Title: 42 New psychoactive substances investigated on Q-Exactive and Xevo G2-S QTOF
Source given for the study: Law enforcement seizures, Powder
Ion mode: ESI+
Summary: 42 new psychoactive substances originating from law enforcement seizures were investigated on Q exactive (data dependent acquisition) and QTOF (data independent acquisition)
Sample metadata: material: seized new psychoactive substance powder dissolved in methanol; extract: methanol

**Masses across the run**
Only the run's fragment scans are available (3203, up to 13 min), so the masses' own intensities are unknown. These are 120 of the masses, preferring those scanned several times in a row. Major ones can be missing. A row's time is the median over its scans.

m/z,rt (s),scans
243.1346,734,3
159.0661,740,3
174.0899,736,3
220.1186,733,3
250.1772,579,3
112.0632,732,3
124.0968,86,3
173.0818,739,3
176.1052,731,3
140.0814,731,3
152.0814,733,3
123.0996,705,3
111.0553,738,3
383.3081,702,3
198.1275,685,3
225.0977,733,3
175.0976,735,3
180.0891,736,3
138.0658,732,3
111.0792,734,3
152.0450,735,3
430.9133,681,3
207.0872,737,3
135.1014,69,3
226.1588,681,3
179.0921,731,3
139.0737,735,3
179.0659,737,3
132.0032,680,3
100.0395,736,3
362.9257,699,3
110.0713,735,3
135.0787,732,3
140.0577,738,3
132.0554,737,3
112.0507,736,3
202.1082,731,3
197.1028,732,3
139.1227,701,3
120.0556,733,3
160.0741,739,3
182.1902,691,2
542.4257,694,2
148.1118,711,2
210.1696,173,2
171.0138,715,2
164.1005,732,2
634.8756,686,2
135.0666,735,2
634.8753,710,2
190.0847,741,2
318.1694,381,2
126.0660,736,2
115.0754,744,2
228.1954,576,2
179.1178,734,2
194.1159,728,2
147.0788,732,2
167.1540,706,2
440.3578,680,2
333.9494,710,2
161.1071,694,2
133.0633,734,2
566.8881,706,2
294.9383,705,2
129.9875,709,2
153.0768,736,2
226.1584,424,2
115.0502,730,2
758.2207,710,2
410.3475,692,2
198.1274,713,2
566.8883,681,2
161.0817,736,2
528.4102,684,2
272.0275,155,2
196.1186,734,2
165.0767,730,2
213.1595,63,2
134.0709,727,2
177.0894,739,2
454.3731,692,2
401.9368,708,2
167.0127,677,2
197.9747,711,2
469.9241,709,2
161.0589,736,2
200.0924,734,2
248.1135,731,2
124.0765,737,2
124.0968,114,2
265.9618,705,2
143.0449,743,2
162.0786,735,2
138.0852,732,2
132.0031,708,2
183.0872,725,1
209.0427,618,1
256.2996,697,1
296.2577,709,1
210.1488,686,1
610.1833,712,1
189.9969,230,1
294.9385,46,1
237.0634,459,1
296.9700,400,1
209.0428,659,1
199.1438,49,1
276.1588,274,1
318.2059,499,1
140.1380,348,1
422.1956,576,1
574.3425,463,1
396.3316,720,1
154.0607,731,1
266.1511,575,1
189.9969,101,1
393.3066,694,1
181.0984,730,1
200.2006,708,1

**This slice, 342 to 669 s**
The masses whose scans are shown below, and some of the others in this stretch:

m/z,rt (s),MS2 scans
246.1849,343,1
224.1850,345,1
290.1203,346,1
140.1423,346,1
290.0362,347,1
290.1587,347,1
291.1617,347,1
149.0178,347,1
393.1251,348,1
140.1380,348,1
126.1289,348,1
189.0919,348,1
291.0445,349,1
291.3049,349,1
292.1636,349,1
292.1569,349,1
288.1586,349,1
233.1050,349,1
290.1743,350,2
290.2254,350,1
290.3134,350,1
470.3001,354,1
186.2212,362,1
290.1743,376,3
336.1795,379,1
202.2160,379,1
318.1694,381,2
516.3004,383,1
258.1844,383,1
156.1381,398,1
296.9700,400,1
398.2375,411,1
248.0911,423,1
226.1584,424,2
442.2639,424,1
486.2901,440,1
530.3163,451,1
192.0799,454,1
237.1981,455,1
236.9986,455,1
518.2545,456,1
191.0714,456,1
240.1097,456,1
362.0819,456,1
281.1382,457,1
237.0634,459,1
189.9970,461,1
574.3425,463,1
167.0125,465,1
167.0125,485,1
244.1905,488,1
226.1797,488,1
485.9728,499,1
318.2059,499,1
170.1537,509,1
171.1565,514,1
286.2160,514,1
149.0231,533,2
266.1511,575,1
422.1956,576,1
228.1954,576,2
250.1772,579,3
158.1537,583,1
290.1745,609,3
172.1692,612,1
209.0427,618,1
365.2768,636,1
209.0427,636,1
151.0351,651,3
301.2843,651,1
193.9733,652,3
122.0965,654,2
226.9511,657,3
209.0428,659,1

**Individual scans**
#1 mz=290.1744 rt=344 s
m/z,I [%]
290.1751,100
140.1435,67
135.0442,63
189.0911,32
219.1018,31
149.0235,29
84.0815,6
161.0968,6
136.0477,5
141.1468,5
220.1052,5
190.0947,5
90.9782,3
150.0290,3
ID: Ion formula C17H24NO3+; adduct and structure open. Likely class: Benzodioxoles.
Fragment ions: 84.0815 = C5H10N+; 135.0442 = C8H7O2+ loss of C9H17NO; 140.1435 = C9H18N+ loss of C8H6O3; 149.0235 = C8H5O3+ loss of C9H19N; 161.0968 = C11H13O+ loss of C6H11NO2; 189.0911 = C12H13O2+ loss of C5H11NO; 219.1018 = C13H15O3+ loss of C4H9N; 290.1751 = C17H24NO3+ (precursor)

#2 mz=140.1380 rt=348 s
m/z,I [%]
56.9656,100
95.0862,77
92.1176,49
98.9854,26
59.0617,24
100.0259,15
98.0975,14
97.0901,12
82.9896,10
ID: Unassigned.

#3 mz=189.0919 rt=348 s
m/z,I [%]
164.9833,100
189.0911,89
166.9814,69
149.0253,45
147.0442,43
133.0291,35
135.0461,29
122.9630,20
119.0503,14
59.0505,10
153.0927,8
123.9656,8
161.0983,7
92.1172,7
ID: Neutral losses: C4H8 to 133.0291. Small ions: 59.0505 C3H7O+.

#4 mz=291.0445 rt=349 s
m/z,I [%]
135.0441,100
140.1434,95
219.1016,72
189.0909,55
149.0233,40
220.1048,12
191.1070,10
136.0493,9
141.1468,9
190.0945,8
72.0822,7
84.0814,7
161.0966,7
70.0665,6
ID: Small ions: 84.0814 C5H10N+, 72.0822 C4H10N+, 70.0665 C4H8N+.

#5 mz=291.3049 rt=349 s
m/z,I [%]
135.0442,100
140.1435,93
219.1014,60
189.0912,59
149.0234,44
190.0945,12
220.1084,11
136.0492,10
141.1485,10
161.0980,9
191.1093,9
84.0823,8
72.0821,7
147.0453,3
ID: Small ions: 84.0823 C5H10N+, 72.0821 C4H10N+.

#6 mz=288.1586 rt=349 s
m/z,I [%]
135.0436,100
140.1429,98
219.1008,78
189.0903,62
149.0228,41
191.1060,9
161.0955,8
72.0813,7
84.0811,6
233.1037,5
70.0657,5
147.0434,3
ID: Candidate ion formulas, none certain: C17H22NO3+, score 0.86. The first would be C17H21NO3 as [M+H]+. Assuming C17H22NO3+: assigned ions: 219.1008 C13H15O3+, 191.1060 C12H15O2+, 189.0903 C12H13O2+, 161.0955 C11H13O+, 149.0228 C8H5O3+, 140.1429 C9H18N+, 135.0436 C8H7O2+, 84.0811 C5H10N+, 72.0813 C4H10N+, 70.0657 C4H8N+.

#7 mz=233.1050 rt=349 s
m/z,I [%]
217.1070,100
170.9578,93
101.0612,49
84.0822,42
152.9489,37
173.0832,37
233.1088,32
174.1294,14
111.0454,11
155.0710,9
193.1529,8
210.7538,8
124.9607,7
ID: Neutral losses: C2H4O2 to 173.0832. Small ions: 101.0612 C5H9O2+, 84.0822 C5H10N+. Possible markers: 84.0822 (lysine or pipecolate immonium).

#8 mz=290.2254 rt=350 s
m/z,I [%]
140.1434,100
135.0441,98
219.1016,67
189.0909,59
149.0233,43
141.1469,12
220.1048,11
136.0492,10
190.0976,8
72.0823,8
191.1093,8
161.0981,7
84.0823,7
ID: Small ions: 140.1434 C9H18N+, 84.0823 C5H10N+, 72.0823 C4H10N+.

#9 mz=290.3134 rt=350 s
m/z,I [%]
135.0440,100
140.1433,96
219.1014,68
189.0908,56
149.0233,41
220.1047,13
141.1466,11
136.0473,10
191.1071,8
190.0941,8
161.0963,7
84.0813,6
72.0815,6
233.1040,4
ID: Small ions: 84.0813 C5H10N+, 72.0815 C4H10N+.

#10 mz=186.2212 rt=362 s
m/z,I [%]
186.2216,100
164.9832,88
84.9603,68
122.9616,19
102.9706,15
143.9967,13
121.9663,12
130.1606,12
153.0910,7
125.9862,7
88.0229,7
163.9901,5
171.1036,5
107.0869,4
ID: Best ion formula, uncertain: C12H28N+. This spectrum alone may not be enough to confirm it. Much of the strong signal is not assigned to this ion.

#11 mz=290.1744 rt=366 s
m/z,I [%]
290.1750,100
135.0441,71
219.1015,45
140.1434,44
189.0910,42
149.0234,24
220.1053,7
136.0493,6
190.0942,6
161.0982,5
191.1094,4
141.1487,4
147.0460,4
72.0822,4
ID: Ion formula C17H24NO3+; adduct and structure open.
Fragment ions: 72.0822 = C4H10N+; 135.0441 = C8H7O2+ loss of C9H17NO; 140.1434 = C9H18N+ loss of C8H6O3; 147.0460 = C9H7O2+ loss of C8H17NO; 149.0234 = C8H5O3+ loss of C9H19N; 161.0982 = C11H13O+ loss of C6H11NO2; 189.0910 = C12H13O2+ loss of C5H11NO; 219.1015 = C13H15O3+ loss of C4H9N; 290.1750 = C17H24NO3+ (precursor)

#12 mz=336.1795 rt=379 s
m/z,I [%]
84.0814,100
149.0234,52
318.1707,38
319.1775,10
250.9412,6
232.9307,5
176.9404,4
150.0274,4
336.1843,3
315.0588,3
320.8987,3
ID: C18H26NO5+ fits the precursor's mass; [M+H]+ of C18H25NO5. Structure not assigned.
Fragment ions: 84.0814 = C5H10N+; 149.0234 = C8H5O3+ loss of C10H21NO2; 318.1707 = C18H24NO4+ loss of H2O; 336.1843 = C18H26NO5+ (precursor)

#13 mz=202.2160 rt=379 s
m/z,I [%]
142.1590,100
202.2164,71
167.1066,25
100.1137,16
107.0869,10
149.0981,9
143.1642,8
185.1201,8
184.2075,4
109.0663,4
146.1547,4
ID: Likely formula C12H27NO ([M+H]+, ion C12H28NO+).
Candidates for C12H27NO [M+H]+, with the chance of each: 4-(dibutylamino)butan-2-ol, CCCCN(CCCC)CCC(C)O (in silico): 16%; not listed: 84%
Fragment ions: 100.1137 = C6H14N+ loss of C6H14O; 142.1590 = C9H20N+ loss of C3H8O; 202.2164 = C12H28NO+ (precursor)

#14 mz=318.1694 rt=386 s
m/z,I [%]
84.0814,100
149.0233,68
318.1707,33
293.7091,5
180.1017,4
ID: Comes out with scan 12, and the two masses fit one molecule, C18H25NO5, as [M+H]+ there and [M+H-H2O]+ here. That would make the ion C18H24NO4+.
Fragment ions: 84.0814 = C5H10N+; 149.0233 = C8H5O3+ loss of C10H19NO; 318.1707 = C18H24NO4+ (precursor)

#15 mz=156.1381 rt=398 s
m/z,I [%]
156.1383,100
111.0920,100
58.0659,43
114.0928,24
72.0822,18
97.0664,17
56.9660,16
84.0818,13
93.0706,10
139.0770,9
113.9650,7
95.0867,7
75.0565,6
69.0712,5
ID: Ion formula C9H18NO+; adduct and structure open.

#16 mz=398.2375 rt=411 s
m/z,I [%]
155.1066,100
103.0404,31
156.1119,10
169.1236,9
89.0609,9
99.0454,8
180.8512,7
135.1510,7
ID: Candidate ion formulas, none certain: C17H36NO9+, score 0.49; C21H36NO4S+, score 0.25. Small ions: 99.0454 C5H7O2+, 89.0609 C4H9O2+.

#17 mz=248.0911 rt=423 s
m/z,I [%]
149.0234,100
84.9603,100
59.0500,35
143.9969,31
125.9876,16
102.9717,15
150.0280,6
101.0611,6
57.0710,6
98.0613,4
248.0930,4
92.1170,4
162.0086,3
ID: Small ions: 101.0611 C5H9O2+, 59.0500 C3H7O+, 57.0710 C4H9+.

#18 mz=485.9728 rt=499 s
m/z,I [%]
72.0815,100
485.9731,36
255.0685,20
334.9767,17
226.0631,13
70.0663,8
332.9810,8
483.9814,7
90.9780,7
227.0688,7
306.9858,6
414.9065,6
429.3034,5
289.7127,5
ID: Small ions: 72.0815 C4H10N+, 70.0663 C4H8N+.

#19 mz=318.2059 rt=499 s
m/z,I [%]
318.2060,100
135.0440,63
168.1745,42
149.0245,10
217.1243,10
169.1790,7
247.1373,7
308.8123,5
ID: Best ion formula, uncertain: C19H28NO3+.
Fragment ions: 135.0440 = C8H7O2+ loss of C11H21NO; 149.0245 = C8H5O3+ loss of C11H23N; 168.1745 = C11H22N+ loss of C8H6O3; 217.1243 = C14H17O2+ loss of C5H11NO; 318.2060 = C19H28NO3+ (precursor)

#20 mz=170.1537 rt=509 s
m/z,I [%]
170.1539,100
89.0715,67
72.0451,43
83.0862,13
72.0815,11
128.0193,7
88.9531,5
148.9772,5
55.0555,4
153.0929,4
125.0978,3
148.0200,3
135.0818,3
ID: Likely formula C10H19NO ([M+H]+, ion C10H20NO+).

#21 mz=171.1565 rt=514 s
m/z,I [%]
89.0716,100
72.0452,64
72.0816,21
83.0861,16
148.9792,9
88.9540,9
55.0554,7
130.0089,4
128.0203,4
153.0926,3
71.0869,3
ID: Likely formula C10H19NO ([M+H]+, ion C10H20NO+). The selected precursor is its M+1 isotope peak.

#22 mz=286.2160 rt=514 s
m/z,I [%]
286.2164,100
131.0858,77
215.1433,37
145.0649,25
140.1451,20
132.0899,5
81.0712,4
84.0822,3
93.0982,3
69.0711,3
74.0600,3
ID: Likely formula C19H27NO ([M+H]+, ion C19H28NO+).
Candidates for C19H27NO [M+H]+, with the chance of each: 5-BPDi, CCCCC(C(=O)c1ccc2c(c1)CCC2)N1CCCC1: 48%; not listed: 52%
Fragment ions: 69.0711 = C5H9+; 74.0600 = C3H8NO+; 81.0712 = C6H9+; 84.0822 = C5H10N+; 131.0858 = C10H11+ loss of C9H17NO; 140.1451 = C9H18N+ loss of C10H10O; 145.0649 = C10H9O+ loss of C9H19N; 215.1433 = C15H19O+ loss of C4H9N; 286.2164 = C19H28NO+ (precursor)

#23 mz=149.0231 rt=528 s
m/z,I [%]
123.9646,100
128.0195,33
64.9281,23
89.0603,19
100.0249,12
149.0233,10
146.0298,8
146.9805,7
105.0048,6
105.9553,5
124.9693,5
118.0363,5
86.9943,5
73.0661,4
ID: Best ion formula, uncertain: C8H5O3+. This spectrum alone may not be enough to confirm it. Much of the strong signal is not assigned to this ion.

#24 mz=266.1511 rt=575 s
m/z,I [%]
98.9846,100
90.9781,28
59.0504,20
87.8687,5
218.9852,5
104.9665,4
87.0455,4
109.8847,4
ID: Ion formula C13H25KNO2+; adduct and structure open. This ion alone may not settle the call.
Fragment ions: 59.0504 = C3H7O+; 98.9846 = C2H4KO2+ loss of C11H21N

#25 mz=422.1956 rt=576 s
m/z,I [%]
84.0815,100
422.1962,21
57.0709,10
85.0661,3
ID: Candidate ion formulas, none certain: C25H28NO5+, score 0.57; C17H32N3O7S+, score 0.11. The first would be C25H27NO5 as [M+H]+. Assuming C25H28NO5+: fragment formulas: 84.0815 C5H10N+, 57.0709 C4H9+.

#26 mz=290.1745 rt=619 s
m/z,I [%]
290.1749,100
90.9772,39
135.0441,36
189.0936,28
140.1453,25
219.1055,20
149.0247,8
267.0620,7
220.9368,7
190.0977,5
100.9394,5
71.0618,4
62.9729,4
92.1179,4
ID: Small ions: 140.1453 C9H18N+, 71.0618 C3H7N2+.

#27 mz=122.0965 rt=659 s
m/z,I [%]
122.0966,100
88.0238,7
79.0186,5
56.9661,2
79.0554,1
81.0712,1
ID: Best ion formula, uncertain: C8H12N+.

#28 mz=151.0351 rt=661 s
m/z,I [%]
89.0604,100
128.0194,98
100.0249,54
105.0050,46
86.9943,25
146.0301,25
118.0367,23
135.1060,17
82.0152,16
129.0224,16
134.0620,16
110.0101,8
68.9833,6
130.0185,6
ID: Reads as magnesium adduct ion (MgC5H7N2O2+).

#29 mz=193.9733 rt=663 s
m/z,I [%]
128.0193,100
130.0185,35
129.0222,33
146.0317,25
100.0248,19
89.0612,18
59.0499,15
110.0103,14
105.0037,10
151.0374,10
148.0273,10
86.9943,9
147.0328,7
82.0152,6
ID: Not annotated.

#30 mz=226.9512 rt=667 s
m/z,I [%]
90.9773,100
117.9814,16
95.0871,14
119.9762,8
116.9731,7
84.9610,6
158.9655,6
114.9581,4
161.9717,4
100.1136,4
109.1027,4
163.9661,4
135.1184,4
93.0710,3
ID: Likely salt cluster ion.

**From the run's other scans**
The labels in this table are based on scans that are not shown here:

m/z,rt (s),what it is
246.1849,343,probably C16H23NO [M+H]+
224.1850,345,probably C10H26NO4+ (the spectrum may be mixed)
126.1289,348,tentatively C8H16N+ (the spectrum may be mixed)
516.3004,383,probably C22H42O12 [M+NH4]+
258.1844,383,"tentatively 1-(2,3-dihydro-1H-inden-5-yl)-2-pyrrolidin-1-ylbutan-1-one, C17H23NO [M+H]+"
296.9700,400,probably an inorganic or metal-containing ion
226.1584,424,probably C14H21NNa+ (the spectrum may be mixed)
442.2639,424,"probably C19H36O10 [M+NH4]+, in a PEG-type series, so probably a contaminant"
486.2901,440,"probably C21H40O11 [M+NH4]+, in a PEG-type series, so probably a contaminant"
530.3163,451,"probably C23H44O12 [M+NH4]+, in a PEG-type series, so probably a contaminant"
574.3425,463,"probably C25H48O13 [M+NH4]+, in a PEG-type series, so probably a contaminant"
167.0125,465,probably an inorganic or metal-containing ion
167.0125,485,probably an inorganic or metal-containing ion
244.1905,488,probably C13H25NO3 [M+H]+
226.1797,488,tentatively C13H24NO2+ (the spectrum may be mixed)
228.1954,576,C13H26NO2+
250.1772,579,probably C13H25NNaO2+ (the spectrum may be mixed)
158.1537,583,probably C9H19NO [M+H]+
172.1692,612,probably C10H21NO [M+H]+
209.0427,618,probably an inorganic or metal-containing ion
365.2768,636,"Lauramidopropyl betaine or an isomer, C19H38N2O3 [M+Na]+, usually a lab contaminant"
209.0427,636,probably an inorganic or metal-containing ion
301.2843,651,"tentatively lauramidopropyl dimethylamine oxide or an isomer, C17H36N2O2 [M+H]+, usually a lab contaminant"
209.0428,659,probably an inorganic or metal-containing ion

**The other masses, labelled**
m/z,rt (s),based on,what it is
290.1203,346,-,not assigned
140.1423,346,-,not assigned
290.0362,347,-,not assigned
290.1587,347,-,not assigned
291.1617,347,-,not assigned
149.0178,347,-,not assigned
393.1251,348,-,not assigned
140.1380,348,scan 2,not assigned
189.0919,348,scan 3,not assigned
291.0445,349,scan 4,not assigned
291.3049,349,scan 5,not assigned
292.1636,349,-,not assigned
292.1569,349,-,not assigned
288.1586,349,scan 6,not assigned
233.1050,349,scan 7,not assigned
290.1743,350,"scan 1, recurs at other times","C17H24NO3+ (perhaps background, or a peak's tail)"
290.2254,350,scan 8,not assigned
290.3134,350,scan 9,not assigned
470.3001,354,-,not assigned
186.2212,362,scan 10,tentatively C12H28N+ (the spectrum may be mixed)
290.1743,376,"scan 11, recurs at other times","C17H24NO3+ (perhaps background, or a peak's tail)"
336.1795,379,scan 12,probably C18H25NO5 [M+H]+
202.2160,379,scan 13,probably C12H27NO [M+H]+
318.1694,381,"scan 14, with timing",probably [M+H-H2O]+ of the molecule that gives 336.1795 (C18H25NO5)
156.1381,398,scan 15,probably C9H18NO+
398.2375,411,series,"likely a PEG-type polymer or detergent, one of a series 44.026 Da apart in neutral mass"
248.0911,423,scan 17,not assigned
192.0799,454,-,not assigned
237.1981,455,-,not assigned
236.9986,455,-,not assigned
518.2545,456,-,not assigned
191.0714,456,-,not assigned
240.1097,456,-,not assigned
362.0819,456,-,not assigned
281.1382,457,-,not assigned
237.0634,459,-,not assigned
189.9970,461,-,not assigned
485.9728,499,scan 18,not assigned
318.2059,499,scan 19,tentatively C19H28NO3+
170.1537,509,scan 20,probably C10H19NO [M+H]+
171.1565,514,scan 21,perhaps an isotope peak of C10H20NO+
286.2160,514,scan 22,probably C19H27NO [M+H]+
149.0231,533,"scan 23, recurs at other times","tentatively C8H5O3+ (the spectrum may be mixed) (perhaps background, or a peak's tail)"
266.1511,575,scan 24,probably C13H25KNO2+
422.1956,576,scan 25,not assigned
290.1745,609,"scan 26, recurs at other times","not assigned (perhaps background, or a peak's tail)"
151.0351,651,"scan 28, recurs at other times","probably a magnesium adduct ion (perhaps background, or a peak's tail)"
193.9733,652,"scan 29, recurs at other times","not assigned (perhaps background, or a peak's tail)"
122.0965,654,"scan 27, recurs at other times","tentatively C8H12N+ (perhaps background, or a peak's tail)"
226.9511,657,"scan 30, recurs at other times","probably a salt cluster ion (perhaps background, or a peak's tail)"

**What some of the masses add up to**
- At 379 s, 2 masses probably come from one molecule, C18H25NO5: 336.1795 [M+H]+ and 318.1694 [M+H-H2O]+.